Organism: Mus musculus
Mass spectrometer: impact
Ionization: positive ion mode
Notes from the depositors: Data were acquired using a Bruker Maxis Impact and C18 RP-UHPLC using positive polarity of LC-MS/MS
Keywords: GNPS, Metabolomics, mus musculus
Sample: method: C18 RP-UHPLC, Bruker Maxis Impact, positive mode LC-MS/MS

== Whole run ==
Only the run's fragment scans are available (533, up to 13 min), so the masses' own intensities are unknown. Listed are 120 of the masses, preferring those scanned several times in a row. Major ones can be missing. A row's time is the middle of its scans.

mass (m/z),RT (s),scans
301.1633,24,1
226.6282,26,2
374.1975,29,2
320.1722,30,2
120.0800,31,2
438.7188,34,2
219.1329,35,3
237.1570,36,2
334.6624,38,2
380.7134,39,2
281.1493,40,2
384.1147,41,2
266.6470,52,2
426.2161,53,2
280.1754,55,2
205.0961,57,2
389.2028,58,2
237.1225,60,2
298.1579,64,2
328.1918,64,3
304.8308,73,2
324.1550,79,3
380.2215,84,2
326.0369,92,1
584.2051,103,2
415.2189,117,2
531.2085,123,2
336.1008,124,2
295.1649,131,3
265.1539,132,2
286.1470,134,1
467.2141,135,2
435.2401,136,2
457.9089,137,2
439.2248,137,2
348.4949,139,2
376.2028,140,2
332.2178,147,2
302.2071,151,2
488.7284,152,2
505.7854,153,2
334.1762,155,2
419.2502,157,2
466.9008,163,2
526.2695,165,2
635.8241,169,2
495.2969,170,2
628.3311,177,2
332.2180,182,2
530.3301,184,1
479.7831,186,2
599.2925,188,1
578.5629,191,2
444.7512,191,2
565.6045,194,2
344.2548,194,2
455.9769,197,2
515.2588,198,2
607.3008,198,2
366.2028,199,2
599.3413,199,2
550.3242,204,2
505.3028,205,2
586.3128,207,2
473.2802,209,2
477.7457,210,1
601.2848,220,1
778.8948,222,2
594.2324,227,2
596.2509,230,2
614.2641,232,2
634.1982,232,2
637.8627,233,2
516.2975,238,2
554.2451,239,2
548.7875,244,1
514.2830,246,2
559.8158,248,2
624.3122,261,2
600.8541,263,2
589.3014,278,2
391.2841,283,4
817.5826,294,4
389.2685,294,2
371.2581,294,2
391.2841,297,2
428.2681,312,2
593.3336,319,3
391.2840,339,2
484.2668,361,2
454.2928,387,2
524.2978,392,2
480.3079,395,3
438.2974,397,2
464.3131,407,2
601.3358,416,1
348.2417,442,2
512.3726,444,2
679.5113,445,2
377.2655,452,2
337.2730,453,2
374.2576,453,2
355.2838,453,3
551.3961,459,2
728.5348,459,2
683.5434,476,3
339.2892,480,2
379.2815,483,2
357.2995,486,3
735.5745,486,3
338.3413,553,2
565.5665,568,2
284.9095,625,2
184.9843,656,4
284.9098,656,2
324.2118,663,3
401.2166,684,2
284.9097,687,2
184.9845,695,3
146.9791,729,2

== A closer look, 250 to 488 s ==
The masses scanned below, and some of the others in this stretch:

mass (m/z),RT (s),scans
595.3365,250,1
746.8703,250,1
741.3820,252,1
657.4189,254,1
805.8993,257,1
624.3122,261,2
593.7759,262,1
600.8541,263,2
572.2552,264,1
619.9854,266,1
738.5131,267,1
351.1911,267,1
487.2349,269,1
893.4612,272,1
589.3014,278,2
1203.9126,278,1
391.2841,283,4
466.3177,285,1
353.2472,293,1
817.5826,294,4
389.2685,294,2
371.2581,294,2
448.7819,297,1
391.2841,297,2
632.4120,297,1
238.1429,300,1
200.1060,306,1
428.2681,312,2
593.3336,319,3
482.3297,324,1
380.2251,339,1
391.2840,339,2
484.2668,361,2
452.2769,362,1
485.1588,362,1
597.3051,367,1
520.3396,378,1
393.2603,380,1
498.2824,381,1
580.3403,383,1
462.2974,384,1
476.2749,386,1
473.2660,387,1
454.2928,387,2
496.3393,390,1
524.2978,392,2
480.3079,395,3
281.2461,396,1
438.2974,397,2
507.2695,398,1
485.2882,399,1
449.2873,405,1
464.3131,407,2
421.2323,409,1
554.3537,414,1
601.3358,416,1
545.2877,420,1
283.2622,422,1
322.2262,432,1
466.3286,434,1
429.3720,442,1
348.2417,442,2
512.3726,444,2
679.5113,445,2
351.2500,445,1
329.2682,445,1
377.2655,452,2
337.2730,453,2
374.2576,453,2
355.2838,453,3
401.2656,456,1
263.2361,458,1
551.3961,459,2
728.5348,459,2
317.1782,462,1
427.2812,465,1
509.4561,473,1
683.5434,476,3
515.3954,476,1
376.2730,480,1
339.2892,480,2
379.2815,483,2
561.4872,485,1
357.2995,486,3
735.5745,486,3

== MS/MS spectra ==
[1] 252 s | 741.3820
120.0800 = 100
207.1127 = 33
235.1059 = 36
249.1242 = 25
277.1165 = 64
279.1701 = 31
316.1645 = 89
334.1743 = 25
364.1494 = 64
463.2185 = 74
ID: Ion C37H53N6O10+, likely [M+H]+ of C37H52N6O10; structure open. Estimated probability 0.97. Likely class: Carboxylic acids and derivatives.
Ranked candidates for C37H52N6O10 [M+H]+: 9% CCC(C)C(NC(=O)C(CCC(=O)O)NC(=O)C(Cc1ccccc1)NC(=O)C(CO)NC(=O)C(N)C(C)C)C(=O)NC(Cc1ccccc1)C(=O)O (in silico) | 3% CC(C)CC(NC(=O)C(CCC(=O)O)NC(=O)C(Cc1ccccc1)NC(=O)C(CO)NC(=O)C(N)C(C)C)C(=O)NC(Cc1ccccc1)C(=O)O (in silico) | 88% none of these
Assigned peaks: 364.1494: C17H22N3O6+ | 334.1743: C17H24N3O4+ | 316.1645: C17H22N3O3+ | 279.1701: C15H23N2O3+ | 277.1165: C14H17N2O4+ | 249.1242: C16H15N3+• | 235.1059: C12H15N2O3+ | 207.1127: C11H15N2O2+

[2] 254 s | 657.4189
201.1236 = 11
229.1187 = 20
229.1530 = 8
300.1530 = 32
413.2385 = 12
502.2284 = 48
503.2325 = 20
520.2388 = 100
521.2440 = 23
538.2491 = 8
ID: Ion formula C31H57N6O9+; adduct and structure open. A better scan would help confirm this. Some main peaks are unassigned, so the spectrum may be mixed.

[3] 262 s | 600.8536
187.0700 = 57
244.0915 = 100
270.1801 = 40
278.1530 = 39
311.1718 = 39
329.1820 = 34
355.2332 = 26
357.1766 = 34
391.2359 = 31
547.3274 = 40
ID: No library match. Formula: undetermined.

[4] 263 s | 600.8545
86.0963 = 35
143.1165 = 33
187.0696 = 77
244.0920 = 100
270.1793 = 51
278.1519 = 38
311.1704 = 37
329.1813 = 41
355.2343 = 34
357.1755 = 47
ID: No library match. Formula: undetermined. Low-mass fragments fit 86.0963 C5H12N+.

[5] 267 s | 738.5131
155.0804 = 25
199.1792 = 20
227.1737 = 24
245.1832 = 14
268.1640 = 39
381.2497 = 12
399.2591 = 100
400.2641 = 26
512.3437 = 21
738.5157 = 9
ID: Ion C37H68N7O8+, likely [M+H]+ of C37H67N7O8; structure open. Estimated probability 0.86. Likely class: Carboxylic acids and derivatives.
Assigned peaks: 738.5157: C37H68N7O8+ (precursor) | 512.3437: C25H46N5O6+ | 399.2591: C19H35N4O5+ | 268.1640: C13H22N3O3+ | 227.1737: C12H23N2O2+ | 199.1792: C11H23N2O+ | 155.0804: C7H11N2O2+

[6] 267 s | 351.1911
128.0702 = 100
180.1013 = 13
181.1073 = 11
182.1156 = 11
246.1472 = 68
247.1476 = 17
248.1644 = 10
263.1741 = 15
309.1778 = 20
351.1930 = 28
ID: Ion formula probably C18H27N2O5+. Estimated probability 0.88.
Assigned peaks: 351.1930: C18H27N2O5+ (precursor) | 309.1778: C16H25N2O4+ (loss of C2H2O) | 263.1741: C15H23N2O2+ (loss of C3H4O3) | 248.1644: C15H22NO2+ (loss of C3H5NO3) | 246.1472: C15H20NO2+ (loss of C3H7NO3) | 182.1156: C10H16NO2+ (loss of C8H11NO3) | 180.1013: C10H14NO2+ (loss of C8H13NO3) | 128.0702: C6H10NO2+

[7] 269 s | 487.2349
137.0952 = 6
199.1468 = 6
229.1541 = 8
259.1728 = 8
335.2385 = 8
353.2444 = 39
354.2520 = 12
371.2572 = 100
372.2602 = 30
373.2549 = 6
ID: Ion formula probably C24H39O8S+. A better scan would help confirm this. Some main peaks are unassigned, so the spectrum may be mixed.

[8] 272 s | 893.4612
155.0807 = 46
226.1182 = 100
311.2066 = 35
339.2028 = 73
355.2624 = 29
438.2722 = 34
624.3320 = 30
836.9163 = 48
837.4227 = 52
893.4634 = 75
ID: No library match. Formula: undetermined. Low-mass fragments fit 155.0807 C7H11N2O2+.

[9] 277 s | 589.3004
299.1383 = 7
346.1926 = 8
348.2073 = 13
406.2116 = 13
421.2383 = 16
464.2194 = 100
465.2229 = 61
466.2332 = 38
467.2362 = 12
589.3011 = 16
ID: Ion C33H41N4O6+, likely [M+H]+ of C33H40N4O6; structure open. Estimated probability 0.86. Likely class: Tetrapyrroles and derivatives.
Ranked candidates for C33H40N4O6 [M+H]+: 13% CC=C1C(=CC2=NC(=Cc3[nH]c(CC4NC(=O)C(CC)=C4C)c(C)c3CCC(=O)O)C(CCC(=O)O)=C2C)NC(=O)C1C (in silico) | 87% none of these
Assigned peaks: 589.3011: C33H41N4O6+ (precursor) | 464.2194: C31H30NO3+ | 348.2073: C24H28O2+• | 299.1383: C17H19N2O3+

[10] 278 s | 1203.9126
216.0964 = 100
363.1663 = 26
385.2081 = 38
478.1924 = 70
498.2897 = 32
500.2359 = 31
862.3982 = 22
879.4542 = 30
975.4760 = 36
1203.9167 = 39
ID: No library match. Formula: undetermined.

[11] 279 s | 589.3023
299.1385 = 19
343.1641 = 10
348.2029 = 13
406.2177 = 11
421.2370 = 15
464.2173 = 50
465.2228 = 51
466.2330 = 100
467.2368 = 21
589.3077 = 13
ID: Ion C33H41N4O6+, likely [M+H]+ of C33H40N4O6; structure open. Estimated probability 0.84. Likely class: Tetrapyrroles and derivatives.
Ranked candidates for C33H40N4O6 [M+H]+: 13% CC=C1C(=CC2=NC(=Cc3[nH]c(CC4NC(=O)C(CC)=C4C)c(C)c3CCC(=O)O)C(CCC(=O)O)=C2C)NC(=O)C1C (in silico) | 87% none of these
Assigned peaks: 406.2177: C20H30N4O5+• | 348.2029: C19H28N2O4+• | 343.1641: C19H23N2O4+ | 299.1385: C17H19N2O3+

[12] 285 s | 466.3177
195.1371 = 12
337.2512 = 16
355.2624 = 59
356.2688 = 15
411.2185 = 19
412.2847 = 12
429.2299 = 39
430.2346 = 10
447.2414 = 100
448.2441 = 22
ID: Ion formula C26H44NO6+; adduct and structure open.

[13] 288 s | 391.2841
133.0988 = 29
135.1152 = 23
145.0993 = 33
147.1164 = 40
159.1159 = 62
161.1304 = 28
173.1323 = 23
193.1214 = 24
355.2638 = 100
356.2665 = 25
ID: Ion C24H39O4+, likely [M+H]+ of C24H38O4; structure open. Estimated probability 0.80. Likely class: Steroids and steroid derivatives.
Ranked candidates: 16% CC(CCC(=O)O)C1CCC2C3CC(=O)C4CC(O)CCC4(C)C3CCC12C as [M+H]+ | 6% 3beta,7beta-Dihydroxychol-5-en-24-oic Acid, CC(CCC(=O)O)C1CCC2C3C(O)C=C4CC(O)CCC4(C)C3CCC12C as [M+H]+ | 4% Muricholic acid, CC(CCC(=O)O)C1CCC2C3C(O)C(O)C4CC(O)CCC4(C)C3CCC12C as [M+H-H2O]+ | 4% 12alpha-hydroxy-3-oxo-5beta-cholan-24-oate, CC(CCC(=O)O)C1CCC2C3CCC4CC(=O)CCC4(C)C3CC(O)C12C as [M+H]+ | 70% none of these
Assigned peaks: 193.1214: C12H17O2+ (loss of C12H22O2) | 173.1323: C13H17+ | 159.1159: C12H15+ | 147.1164: C11H15+ | 135.1152: C10H15+

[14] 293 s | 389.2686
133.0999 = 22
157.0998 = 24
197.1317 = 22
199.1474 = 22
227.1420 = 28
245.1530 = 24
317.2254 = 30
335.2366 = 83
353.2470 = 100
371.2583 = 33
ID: [M+H-H2O]+ of C24H38O5, probably 7-Ketodeoxycholic acid, CC(CCC(=O)O)C1CCC2C3C(=O)CC4CC(O)CCC4(C)C3CC(O)C12C. Estimated probability 0.74. Likely class: Steroids and steroid derivatives.
Ranked candidates: 74% 7-Ketodeoxycholic acid, CC(CCC(=O)O)C1CCC2C3C(=O)CC4CC(O)CCC4(C)C3CC(O)C12C as [M+H-H2O]+ | 4% 9(11),(5beta)-Cholenic acid-3alpha-ol-12-one, CC(CCC(=O)O)C1CCC2C3CCC4CC(O)CCC4(C)C3=CC(=O)C12C as [M+H]+ | 22% none of these
Assigned peaks: 353.2470: C24H33O2+ (loss of 2 H2O) | 335.2366: C24H31O+ (loss of 3 H2O) | 317.2254: C24H29+ | 245.1530: C16H21O2+ (loss of C8H16O2) | 227.1420: C16H19O+ (loss of C8H18O3) | 199.1474: C15H19+ (loss of C9H18O4) | 197.1317: C15H17+ (loss of C9H20O4) | 157.0998: C12H13+ | 133.0999: C10H13+

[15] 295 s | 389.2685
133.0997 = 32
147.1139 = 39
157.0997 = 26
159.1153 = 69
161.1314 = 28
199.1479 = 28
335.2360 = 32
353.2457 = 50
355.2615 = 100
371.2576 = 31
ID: Ion formula C24H37O4+; adduct and structure open. Estimated probability 0.99. Likely class: Steroids and steroid derivatives.
Assigned peaks: 371.2576: C24H35O3+ (loss of H2O) | 353.2457: C24H33O2+ (loss of 2 H2O) | 335.2360: C24H31O+ (loss of 3 H2O) | 199.1479: C15H19+ (loss of C9H18O4) | 161.1314: C12H17+ | 159.1153: C12H15+ | 157.0997: C12H13+ | 133.0997: C10H13+

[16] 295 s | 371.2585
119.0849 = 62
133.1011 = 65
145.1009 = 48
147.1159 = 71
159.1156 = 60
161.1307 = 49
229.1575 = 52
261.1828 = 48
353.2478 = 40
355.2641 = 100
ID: Elutes with scan 14, and the two masses fit one molecule, C24H38O5, as [M+H-H2O]+ there and [M+H-2H2O]+ here. The ion is then C24H35O3+.
Assigned peaks: 261.1828: C17H25O2+ (loss of C7H10O) | 229.1575: C16H21O+ (loss of C8H14O2) | 161.1307: C12H17+ | 159.1156: C12H15+ | 147.1159: C11H15+ | 145.1009: C11H13+ | 133.1011: C10H13+ | 119.0849: C9H11+

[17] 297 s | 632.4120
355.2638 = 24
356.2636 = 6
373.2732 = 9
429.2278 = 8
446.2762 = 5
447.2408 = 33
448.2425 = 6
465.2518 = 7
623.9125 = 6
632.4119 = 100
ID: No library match. Formula: undetermined.

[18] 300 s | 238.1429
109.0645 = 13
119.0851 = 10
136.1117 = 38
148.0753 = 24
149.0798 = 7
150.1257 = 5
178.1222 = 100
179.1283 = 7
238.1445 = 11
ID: Ion C13H20NO3+, likely [M+H]+ of C13H19NO3; structure open. Estimated probability 0.89.
Assigned peaks: 238.1445: C13H20NO3+ (precursor) | 178.1222: C11H16NO+ (loss of C2H4O2) | 148.0753: C9H10NO+ (loss of C4H10O2) | 136.1117: C9H14N+ (loss of C4H6O3) | 119.0851: C9H11+ (loss of C4H9NO3) | 109.0645: C7H9O+ (loss of C6H11NO2)

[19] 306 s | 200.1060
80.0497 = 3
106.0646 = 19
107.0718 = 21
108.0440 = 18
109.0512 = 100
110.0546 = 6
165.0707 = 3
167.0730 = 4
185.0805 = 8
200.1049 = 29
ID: Ion C13H14NO+, likely [M+H]+ of C13H13NO; structure open. Estimated probability 0.99. Likely class: Benzene and substituted derivatives.
Assigned peaks: 200.1049: C13H14NO+ (precursor) | 109.0512: C6H7NO+• | 108.0440: C6H6NO+ (loss of C7H8) | 107.0718: C7H9N+• | 106.0646: C7H8N+ (loss of C6H6O)

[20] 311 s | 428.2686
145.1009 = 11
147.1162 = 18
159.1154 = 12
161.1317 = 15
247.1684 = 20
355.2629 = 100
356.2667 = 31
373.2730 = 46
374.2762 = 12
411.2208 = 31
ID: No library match. Formula: undetermined. Low-mass fragments fit 161.1317 C12H17+, 159.1154 C12H15+, 147.1162 C11H15+, 145.1009 C11H13+.

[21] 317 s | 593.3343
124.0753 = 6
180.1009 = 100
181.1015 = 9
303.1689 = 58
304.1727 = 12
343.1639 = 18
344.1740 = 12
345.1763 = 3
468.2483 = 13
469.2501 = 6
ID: Tentatively Urobilinogen, CCC1=C(C)C(Cc2[nH]c(Cc3[nH]c(CC4NC(=O)C(C)=C4CC)c(C)c3CCC(=O)O)c(CCC(=O)O)c2C)NC1=O (C33H44N4O6, [M+H]+). Estimated probability 0.65. Likely class: Tetrapyrroles and derivatives.
Ranked candidates for C33H44N4O6 [M+H]+: 65% Urobilinogen, CCC1=C(C)C(Cc2[nH]c(Cc3[nH]c(CC4NC(=O)C(C)=C4CC)c(C)c3CCC(=O)O)c(CCC(=O)O)c2C)NC1=O | 6% CCC1=C(C)C(Cc2[nH]c(Cc3[nH]c(CC4NC(=O)C(CC)=C4C)c(C)c3CCC(=O)O)c(CCC(=O)O)c2C)NC1=O | 29% none of these
Assigned peaks: 344.1740: C22H22N3O+ | 343.1639: C19H23N2O4+ | 303.1689: C17H23N2O3+ | 180.1009: C10H14NO2+ | 124.0753: C7H10NO+

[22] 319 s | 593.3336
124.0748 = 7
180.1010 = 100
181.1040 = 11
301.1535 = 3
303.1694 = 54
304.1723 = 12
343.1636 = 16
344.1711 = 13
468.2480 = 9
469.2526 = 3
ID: Tentatively Urobilinogen, CCC1=C(C)C(Cc2[nH]c(Cc3[nH]c(CC4NC(=O)C(C)=C4CC)c(C)c3CCC(=O)O)c(CCC(=O)O)c2C)NC1=O (C33H44N4O6, [M+H]+). Estimated probability 0.65. Likely class: Tetrapyrroles and derivatives.
Ranked candidates for C33H44N4O6 [M+H]+: 65% Urobilinogen, CCC1=C(C)C(Cc2[nH]c(Cc3[nH]c(CC4NC(=O)C(C)=C4CC)c(C)c3CCC(=O)O)c(CCC(=O)O)c2C)NC1=O | 6% CCC1=C(C)C(Cc2[nH]c(Cc3[nH]c(CC4NC(=O)C(CC)=C4C)c(C)c3CCC(=O)O)c(CCC(=O)O)c2C)NC1=O | 29% none of these
Assigned peaks: 468.2480: C26H34N3O5+ (loss of C7H11NO) | 344.1711: C19H24N2O4+• | 343.1636: C19H23N2O4+ | 303.1694: C17H23N2O3+ | 180.1010: C10H14NO2+ | 124.0748: C7H10NO+

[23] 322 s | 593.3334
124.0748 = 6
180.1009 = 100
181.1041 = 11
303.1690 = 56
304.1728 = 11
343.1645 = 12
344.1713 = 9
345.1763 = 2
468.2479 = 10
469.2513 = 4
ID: Tentatively Urobilinogen, CCC1=C(C)C(Cc2[nH]c(Cc3[nH]c(CC4NC(=O)C(C)=C4CC)c(C)c3CCC(=O)O)c(CCC(=O)O)c2C)NC1=O (C33H44N4O6, [M+H]+). Estimated probability 0.65. Likely class: Tetrapyrroles and derivatives.
Ranked candidates for C33H44N4O6 [M+H]+: 65% Urobilinogen, CCC1=C(C)C(Cc2[nH]c(Cc3[nH]c(CC4NC(=O)C(C)=C4CC)c(C)c3CCC(=O)O)c(CCC(=O)O)c2C)NC1=O | 6% CCC1=C(C)C(Cc2[nH]c(Cc3[nH]c(CC4NC(=O)C(CC)=C4C)c(C)c3CCC(=O)O)c(CCC(=O)O)c2C)NC1=O | 29% none of these
Assigned peaks: 468.2479: C26H34N3O5+ (loss of C7H11NO) | 343.1645: C19H23N2O4+ | 303.1690: C17H23N2O3+ | 180.1009: C10H14NO2+ | 124.0748: C7H10NO+

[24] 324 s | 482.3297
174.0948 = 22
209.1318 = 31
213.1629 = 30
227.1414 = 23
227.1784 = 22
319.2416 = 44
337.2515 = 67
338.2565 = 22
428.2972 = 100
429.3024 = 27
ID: Tentatively CSCCNC(=O)CCC(C)C1CCC2C3C(O)CC4CC(O)CCC4(C)C3CC(O)C12C (C27H47NO4S, [M+H]+). Estimated probability 0.52. Likely class: Steroids and steroid derivatives.
Ranked candidates for C27H47NO4S [M+H]+: 52% CSCCNC(=O)CCC(C)C1CCC2C3C(O)CC4CC(O)CCC4(C)C3CC(O)C12C | 9% CSCCNC(=O)CCC(C)C1CCC2C3C(O)C(O)C4CC(O)CCC4(C)C3CCC12C | 39% none of these
Assigned peaks: 428.2972: C27H42NOS+ (loss of 3 H2O) | 337.2515: C24H33O+ | 319.2416: C24H31+ | 227.1784: C17H23+ | 227.1414: C16H19O+ | 213.1629: C16H21+ | 209.1318: C16H17+

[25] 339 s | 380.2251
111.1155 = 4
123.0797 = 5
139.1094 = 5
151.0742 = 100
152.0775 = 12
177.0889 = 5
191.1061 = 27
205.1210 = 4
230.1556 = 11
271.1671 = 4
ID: Ion C21H34NO3S+, likely [M+H]+ of C21H33NO3S; structure open. Estimated probability 0.91. Likely class: Benzopyrans.
Ranked candidates for C21H33NO3S [M+H]+: 20% CSCCNC(=O)C(C)CCCC1(C)CCc2cc(O)c(C)c(C)c2O1 (in silico) | 80% none of these
Assigned peaks: 230.1556: C12H24NOS+ (loss of C9H10O2) | 205.1210: C13H17O2+ (loss of C8H17NOS) | 191.1061: C12H15O2+ (loss of C9H19NOS) | 151.0742: C9H11O2+ | 123.0797: C8H11O+

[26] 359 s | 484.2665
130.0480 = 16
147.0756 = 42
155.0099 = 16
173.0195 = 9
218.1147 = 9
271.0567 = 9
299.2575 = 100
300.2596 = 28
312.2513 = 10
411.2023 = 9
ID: Tentatively the lipid LPS 15:0 (C21H42NO9P, [M+H]+). Estimated probability 0.66.
Assigned peaks: 312.2513: C18H34NO3+ (loss of C3H9O6P) | 299.2575: C18H35O3+ (loss of C3H8NO6P) | 271.0567: C8H16O8P+ | 173.0195: C3H10O6P+ | 155.0099: C3H8O5P+

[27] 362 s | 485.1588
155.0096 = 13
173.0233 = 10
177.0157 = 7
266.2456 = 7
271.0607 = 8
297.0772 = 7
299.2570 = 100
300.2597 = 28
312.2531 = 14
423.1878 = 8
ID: Ion formula C29H25O7+; adduct and structure open. A better scan would help confirm this. Some main peaks are unassigned, so the spectrum may be mixed.

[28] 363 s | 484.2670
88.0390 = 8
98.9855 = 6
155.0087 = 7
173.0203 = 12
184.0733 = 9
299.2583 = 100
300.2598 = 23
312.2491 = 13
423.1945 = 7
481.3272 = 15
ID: Ion formula C21H43NO9P+; adduct and structure open. A better scan would help confirm this.

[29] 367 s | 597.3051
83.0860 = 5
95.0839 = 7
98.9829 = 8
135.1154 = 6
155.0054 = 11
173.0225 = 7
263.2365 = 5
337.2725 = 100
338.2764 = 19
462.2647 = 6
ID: Tentatively the lipid LPI 18:2 (C27H49O12P, [M+H]+). Estimated probability 0.65.
Assigned peaks: 337.2725: C21H37O3+ | 263.2365: C18H31O+ | 135.1154: C10H15+ | 98.9829: H4O4P+ | 83.0860: C6H11+

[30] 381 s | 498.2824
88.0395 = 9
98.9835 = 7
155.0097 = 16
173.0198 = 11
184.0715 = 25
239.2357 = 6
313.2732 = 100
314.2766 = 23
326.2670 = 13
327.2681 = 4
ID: Likely the lipid LPS 16:0 (C22H44NO9P, [M+H]+). Estimated probability 0.75.
Assigned peaks: 326.2670: C19H36NO3+ (loss of C3H9O6P) | 313.2732: C19H37O3+ (loss of C3H8NO6P) | 239.2357: C16H31O+ | 184.0715: C5H15NO4P+ | 173.0198: C3H10O6P+ | 155.0097: C3H8O5P+ | 98.9835: H4O4P+ | 88.0395: C3H6NO2+

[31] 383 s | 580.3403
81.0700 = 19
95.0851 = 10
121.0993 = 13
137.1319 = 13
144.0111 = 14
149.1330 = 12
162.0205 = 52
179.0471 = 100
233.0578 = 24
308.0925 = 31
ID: Tentatively CC(C)=CCCC(C)=CCCC(C)=CCCC(C)=CCSCC(NC(=O)CCC(N)C(=O)O)C(=O)NCC(=O)O or a related isomer (C30H49N3O6S, [M+H]+). Estimated probability 0.63. Likely class: Carboxylic acids and derivatives.
Assigned peaks: 308.0925: C15H18NO4S+ | 179.0471: C5H11N2O3S+ | 162.0205: C5H8NO3S+ | 144.0111: C5H6NO2S+ | 137.1319: C10H17+ | 95.0851: C7H11+ | 81.0700: C6H9+

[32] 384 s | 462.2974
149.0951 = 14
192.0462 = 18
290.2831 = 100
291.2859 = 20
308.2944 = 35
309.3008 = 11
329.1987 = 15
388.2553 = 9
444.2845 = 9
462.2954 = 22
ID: Likely the lipid LPE O-18:3 (C23H44NO6P, [M+H]+). Estimated probability 0.85.
Assigned peaks: 462.2954: C23H45NO6P+ (precursor) | 444.2845: C23H43NO5P+ (loss of H2O) | 308.2944: C20H38NO+ (loss of C3H7O5P) | 290.2831: C20H36N+ (loss of C3H9O6P) | 149.0951: C10H13O+

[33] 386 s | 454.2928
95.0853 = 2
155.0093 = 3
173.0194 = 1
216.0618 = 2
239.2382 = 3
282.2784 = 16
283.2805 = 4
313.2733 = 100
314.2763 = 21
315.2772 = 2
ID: [M+H]+ of LPE 16:0, C21H44NO7P (rule-based lipid annotation).
Assigned peaks: 313.2733: C19H37O3+ (loss of C2H8NO4P) | 282.2784: C18H36NO+ (loss of C3H9O6P)

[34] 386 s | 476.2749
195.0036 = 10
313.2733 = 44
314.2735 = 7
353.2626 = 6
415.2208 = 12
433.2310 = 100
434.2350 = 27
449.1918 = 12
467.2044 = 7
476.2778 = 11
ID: Appears at about the same time as scan 33, and together they fit one molecule, C21H44NO7P, as [M+H]+ there and [M+Na]+ here. Tentatively the lipid LPE 16:0 (C21H44NO7P, [M+Na]+). Estimated probability 0.58.
Assigned peaks: 476.2778: C21H44NNaO7P+ (precursor) | 433.2310: C19H39NaO7P+ (loss of C2H5N) | 415.2208: C19H37NaO6P+ (loss of C2H7NO) | 353.2626: C19H38NaO4+ (loss of C2H6NO3P) | 313.2733: C19H37O3+ (loss of C2H7NNaO4P)

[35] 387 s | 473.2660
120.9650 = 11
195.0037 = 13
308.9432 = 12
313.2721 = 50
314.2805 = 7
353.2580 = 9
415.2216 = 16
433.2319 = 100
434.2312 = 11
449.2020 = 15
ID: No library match. Formula candidates: C24H42O7P+ 0.28.

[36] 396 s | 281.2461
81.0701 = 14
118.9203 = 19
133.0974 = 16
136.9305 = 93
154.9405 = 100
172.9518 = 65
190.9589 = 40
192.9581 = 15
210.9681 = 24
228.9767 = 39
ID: Ion formula probably C18H33O2+. A better scan would help confirm this. Some main peaks are unassigned, so the spectrum may be mixed.

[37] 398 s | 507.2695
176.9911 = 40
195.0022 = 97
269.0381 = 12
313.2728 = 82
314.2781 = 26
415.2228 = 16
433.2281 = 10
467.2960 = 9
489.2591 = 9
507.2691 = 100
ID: [M+Na]+ of LPG 16:0, C22H45O9P. Estimated probability 0.91.
Assigned peaks: 507.2691: C22H45NaO9P+ (precursor) | 433.2281: C19H39NaO7P+ (loss of C3H6O2) | 415.2228: C21H36O6P+ | 313.2728: C19H37O3+ (loss of C3H8NaO6P) | 195.0022: C3H9NaO6P+ | 176.9911: C3H7NaO5P+

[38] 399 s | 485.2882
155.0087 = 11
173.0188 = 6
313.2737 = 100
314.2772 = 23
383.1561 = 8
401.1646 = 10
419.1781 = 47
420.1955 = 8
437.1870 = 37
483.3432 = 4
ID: Comes out with scan 37, and together they fit one molecule, C22H45O9P, as [M+Na]+ there and [M+H]+ here. So this ion is probably C22H46O9P+.

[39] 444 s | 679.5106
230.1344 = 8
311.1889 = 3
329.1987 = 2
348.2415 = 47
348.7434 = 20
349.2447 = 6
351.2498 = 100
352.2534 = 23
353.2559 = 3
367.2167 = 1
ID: [2M+Na]+ of MG 16:1, C19H36O4. This ion alone may not settle the call. Estimated probability 0.90.

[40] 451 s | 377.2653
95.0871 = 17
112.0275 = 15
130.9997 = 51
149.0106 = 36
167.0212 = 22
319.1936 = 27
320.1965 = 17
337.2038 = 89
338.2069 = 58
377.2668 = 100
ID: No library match. Formula: undetermined.

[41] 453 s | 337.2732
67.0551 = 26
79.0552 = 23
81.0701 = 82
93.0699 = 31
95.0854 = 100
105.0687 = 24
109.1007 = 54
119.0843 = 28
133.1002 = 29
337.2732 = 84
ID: Tentatively the lipid MG 18:2 (C21H38O4, [M+H-H2O]+). Estimated probability 0.58.
Assigned peaks: 337.2732: C21H37O3+ (precursor) | 133.1002: C10H13+ | 119.0843: C9H11+ | 109.1007: C8H13+ | 105.0687: C8H9+ | 95.0854: C7H11+ | 93.0699: C7H9+ | 81.0701: C6H9+

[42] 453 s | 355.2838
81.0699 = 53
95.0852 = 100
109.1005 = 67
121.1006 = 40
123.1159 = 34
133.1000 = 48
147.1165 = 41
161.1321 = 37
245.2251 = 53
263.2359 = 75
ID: Appears at about the same time as scan 41, and together they fit one molecule, C21H38O4, as [M+H-H2O]+ there and [M+H]+ here. The ion is then C21H39O4+.
Assigned peaks: 263.2359: C18H31O+ (loss of C3H8O3) | 245.2251: C18H29+ | 161.1321: C12H17+ | 147.1165: C11H15+ | 133.1000: C10H13+ | 123.1159: C9H15+ | 121.1006: C9H13+ | 109.1005: C8H13+ | 95.0852: C7H11+ | 81.0699: C6H9+

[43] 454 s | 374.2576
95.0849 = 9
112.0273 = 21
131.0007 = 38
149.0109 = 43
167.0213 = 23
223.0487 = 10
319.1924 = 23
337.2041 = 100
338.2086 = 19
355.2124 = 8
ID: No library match. Formula: undetermined. Low-mass fragments fit 95.0849 C7H11+.

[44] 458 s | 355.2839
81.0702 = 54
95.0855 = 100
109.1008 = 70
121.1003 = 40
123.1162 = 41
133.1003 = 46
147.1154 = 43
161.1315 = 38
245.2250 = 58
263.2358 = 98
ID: Elutes with scan 41, and the two masses fit one molecule, C21H38O4, as [M+H-H2O]+ there and [M+H]+ here. So this ion is probably C21H39O4+.
Assigned peaks: 263.2358: C18H31O+ (loss of C3H8O3) | 245.2250: C18H29+ | 161.1315: C12H17+ | 147.1154: C11H15+ | 133.1003: C10H13+ | 123.1162: C9H15+ | 121.1003: C9H13+ | 109.1008: C8H13+ | 95.0855: C7H11+ | 81.0702: C6H9+

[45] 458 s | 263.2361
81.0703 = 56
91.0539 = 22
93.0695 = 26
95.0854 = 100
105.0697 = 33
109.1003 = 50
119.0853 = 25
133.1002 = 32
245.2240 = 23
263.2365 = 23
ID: Ion formula C18H31O+; adduct and structure open. Estimated probability 1.00. Likely class: Fatty Acyls.
Assigned peaks: 263.2365: C18H31O+ (precursor) | 245.2240: C18H29+ (loss of H2O) | 133.1002: C10H13+ (loss of C8H18O) | 119.0853: C9H11+ (loss of C9H20O) | 109.1003: C8H13+ (loss of C10H18O) | 105.0697: C8H9+ (loss of C10H22O) | 95.0854: C7H11+ (loss of C11H20O) | 93.0695: C7H9+ (loss of C11H22O) | 91.0539: C7H7+ (loss of C11H24O) | 81.0703: C6H9+ (loss of C12H22O)

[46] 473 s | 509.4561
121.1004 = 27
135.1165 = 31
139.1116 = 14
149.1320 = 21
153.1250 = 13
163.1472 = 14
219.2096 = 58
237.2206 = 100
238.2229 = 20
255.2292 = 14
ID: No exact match. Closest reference: *OC(CC=CCCCCCCCC(=O)O)CCCCCC with * = one 16:1 acyl chain ([M+H]+ 535.4721), shifted by -26.0157 (-C2H2). Likely C32H60O4, observed as [M+H]+. The link is tentative.
Assigned peaks: 255.2292: C16H31O2+ | 237.2206: C16H29O+ | 219.2096: C16H27+ | 163.1472: C12H19+ | 149.1320: C11H17+ | 139.1116: C9H15O+ | 135.1165: C10H15+ | 121.1004: C9H13+

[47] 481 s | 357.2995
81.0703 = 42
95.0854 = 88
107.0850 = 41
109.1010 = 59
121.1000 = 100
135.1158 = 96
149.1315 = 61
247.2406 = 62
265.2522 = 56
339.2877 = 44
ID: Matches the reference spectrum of MG 18:1: C21H40O4, ion [M+H]+.
Assigned peaks: 339.2877: C21H39O3+ (loss of H2O) | 265.2522: C18H33O+ (loss of C3H8O3) | 247.2406: C18H31+ | 149.1315: C11H17+ | 135.1158: C10H15+ | 121.1000: C9H13+ | 109.1010: C8H13+ | 107.0850: C8H11+ | 95.0854: C7H11+ | 81.0703: C6H9+

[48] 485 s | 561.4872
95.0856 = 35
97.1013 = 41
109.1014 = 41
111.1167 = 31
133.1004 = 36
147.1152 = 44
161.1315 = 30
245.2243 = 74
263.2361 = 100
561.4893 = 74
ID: [M+H]+ of C36H64O4. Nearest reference: *OC(CC=CCCCCCCCC(=O)O)CCCCCC with * = one 18:2 acyl chain; the fit is partial. The chain is known only by its carbons and double bonds.
Assigned peaks: 561.4893: C36H65O4+ (precursor) | 263.2361: C18H31O+ | 245.2243: C18H29+ | 161.1315: C12H17+ | 147.1152: C11H15+

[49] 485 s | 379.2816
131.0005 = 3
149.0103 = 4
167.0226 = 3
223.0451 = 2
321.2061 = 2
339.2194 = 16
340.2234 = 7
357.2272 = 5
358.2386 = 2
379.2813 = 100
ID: Appears at about the same time as scan 47, and together they fit one molecule, C21H40O4, as [M+H]+ there and [M+Na]+ here. That would make the ion C21H40NaO4+.

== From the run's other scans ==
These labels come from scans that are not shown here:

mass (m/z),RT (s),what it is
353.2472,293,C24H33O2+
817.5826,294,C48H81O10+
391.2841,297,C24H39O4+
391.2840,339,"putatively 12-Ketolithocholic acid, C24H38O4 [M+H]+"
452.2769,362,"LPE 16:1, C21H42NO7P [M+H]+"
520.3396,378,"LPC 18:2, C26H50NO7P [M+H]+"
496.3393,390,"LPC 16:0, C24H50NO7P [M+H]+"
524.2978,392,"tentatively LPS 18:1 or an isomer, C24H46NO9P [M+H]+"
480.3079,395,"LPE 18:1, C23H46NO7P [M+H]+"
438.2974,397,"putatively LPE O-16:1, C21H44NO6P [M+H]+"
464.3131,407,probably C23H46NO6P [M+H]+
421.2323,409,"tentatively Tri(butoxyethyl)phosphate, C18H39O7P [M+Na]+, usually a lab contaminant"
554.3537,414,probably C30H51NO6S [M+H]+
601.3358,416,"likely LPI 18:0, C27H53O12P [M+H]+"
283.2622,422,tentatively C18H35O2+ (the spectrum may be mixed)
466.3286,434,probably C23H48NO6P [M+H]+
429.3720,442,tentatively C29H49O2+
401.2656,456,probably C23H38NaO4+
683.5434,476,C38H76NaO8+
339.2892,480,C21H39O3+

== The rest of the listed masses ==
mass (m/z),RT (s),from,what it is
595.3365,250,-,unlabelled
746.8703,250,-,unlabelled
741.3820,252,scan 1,probably C37H52N6O10 [M+H]+
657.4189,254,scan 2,probably C31H57N6O9+ (the spectrum may be mixed)
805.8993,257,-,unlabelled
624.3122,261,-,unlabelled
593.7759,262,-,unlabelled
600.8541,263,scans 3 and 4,unlabelled
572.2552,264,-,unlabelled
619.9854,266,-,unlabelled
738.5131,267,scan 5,probably C37H67N7O8 [M+H]+
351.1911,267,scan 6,tentatively C18H27N2O5+
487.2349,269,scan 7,tentatively C24H39O8S+ (the spectrum may be mixed)
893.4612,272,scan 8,unlabelled
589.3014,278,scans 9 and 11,probably C33H40N4O6 [M+H]+
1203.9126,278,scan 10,unlabelled
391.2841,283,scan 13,probably C24H38O4 [M+H]+
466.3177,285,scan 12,probably C26H44NO6+
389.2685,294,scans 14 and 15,"likely 7-Ketodeoxycholic acid, C24H38O5 [M+H-H2O]+"
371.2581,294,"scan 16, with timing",probably [M+H-2H2O]+ of the molecule that gives 389.2685 (likely 7-Ketodeoxycholic acid)
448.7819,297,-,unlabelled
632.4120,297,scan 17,unlabelled
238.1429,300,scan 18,probably C13H19NO3 [M+H]+
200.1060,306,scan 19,probably C13H13NO [M+H]+
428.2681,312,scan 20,unlabelled
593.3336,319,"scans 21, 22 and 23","tentatively Urobilinogen, C33H44N4O6 [M+H]+"
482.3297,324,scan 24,"tentatively CSCCNC(=O)CCC(C)C1CCC2C3C(O)CC4CC(O)CCC4(C)C3CC(O)C12C, C27H47NO4S [M+H]+"
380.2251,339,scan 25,probably C21H33NO3S [M+H]+
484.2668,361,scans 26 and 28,"tentatively LPS 15:0, C21H42NO9P [M+H]+"
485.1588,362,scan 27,probably C29H25O7+ (the spectrum may be mixed)
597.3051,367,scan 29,"tentatively LPI 18:2, C27H49O12P [M+H]+"
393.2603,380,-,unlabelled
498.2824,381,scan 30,"likely LPS 16:0, C22H44NO9P [M+H]+"
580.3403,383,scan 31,"tentatively CC(C)=CCCC(C)=CCCC(C)=CCCC(C)=CCSCC(NC(=O)CCC(N)C(=O)O)C(=O)NCC(=O)O or an isomer, C30H49N3O6S [M+H]+"
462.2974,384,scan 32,"likely LPE O-18:3, C23H44NO6P [M+H]+"
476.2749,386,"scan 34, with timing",probably [M+Na]+ of the molecule that gives 454.2928 (LPE 16:0)
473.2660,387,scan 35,unlabelled
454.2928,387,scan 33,"LPE 16:0, C21H44NO7P [M+H]+"
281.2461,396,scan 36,tentatively C18H33O2+ (the spectrum may be mixed)
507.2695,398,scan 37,"LPG 16:0, C22H45O9P [M+Na]+"
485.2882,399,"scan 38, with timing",probably [M+H]+ of the molecule that gives 507.2695 (LPG 16:0)
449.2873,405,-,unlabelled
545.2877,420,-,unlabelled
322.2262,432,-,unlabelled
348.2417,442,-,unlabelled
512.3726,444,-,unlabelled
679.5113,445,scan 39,"likely MG 16:1, C19H36O4 [2M+Na]+"
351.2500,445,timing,probably [M+Na]+ of the molecule that gives 679.5113 (likely MG 16:1)
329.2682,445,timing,probably [M+H]+ of the molecule that gives 679.5113 (likely MG 16:1)
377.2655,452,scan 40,unlabelled
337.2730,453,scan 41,"tentatively MG 18:2, C21H38O4 [M+H-H2O]+"
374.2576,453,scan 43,unlabelled
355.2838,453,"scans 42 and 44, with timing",probably [M+H]+ of the molecule that gives 337.2730 (tentatively MG 18:2)
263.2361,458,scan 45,C18H31O+
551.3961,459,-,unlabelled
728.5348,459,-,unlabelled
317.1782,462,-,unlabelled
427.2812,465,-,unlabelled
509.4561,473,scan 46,probably C32H60O4 [M+H]+
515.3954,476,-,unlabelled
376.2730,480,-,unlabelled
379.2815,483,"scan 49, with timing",probably [M+Na]+ of the molecule that gives 357.2995 (putatively MG 18:1)
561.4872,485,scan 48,probably C36H64O4 [M+H]+
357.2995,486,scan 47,"putatively MG 18:1, C21H40O4 [M+H]+"
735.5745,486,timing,probably [2M+Na]+ of the molecule that gives 357.2995 (putatively MG 18:1)

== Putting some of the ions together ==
- At 294 s, 2 masses probably come from one molecule, likely 7-Ketodeoxycholic acid (C24H38O5): 389.2685 [M+H-H2O]+ and 371.2581 [M+H-2H2O]+.
- At 387 s, 2 masses probably come from one molecule, LPE 16:0 (C21H44NO7P): 454.2928 [M+H]+ and 476.2749 [M+Na]+.
- At 398 s, 2 masses probably come from one molecule, LPG 16:0 (C22H45O9P): 507.2695 [M+Na]+ and 485.2882 [M+H]+.
- At 445 s, 3 masses probably come from one molecule, likely MG 16:1 (C19H36O4): 679.5113 [2M+Na]+, 329.2682 [M+H]+ and 351.2500 [M+Na]+.
- At 453 s, 2 masses probably come from one molecule, tentatively MG 18:2 (C21H38O4): 337.2730 [M+H-H2O]+ and 355.2838 [M+H]+.
- At 486 s, 3 masses probably come from one molecule, putatively MG 18:1 (C21H40O4): 357.2995 [M+H]+, 379.2815 [M+Na]+ and 735.5745 [2M+Na]+.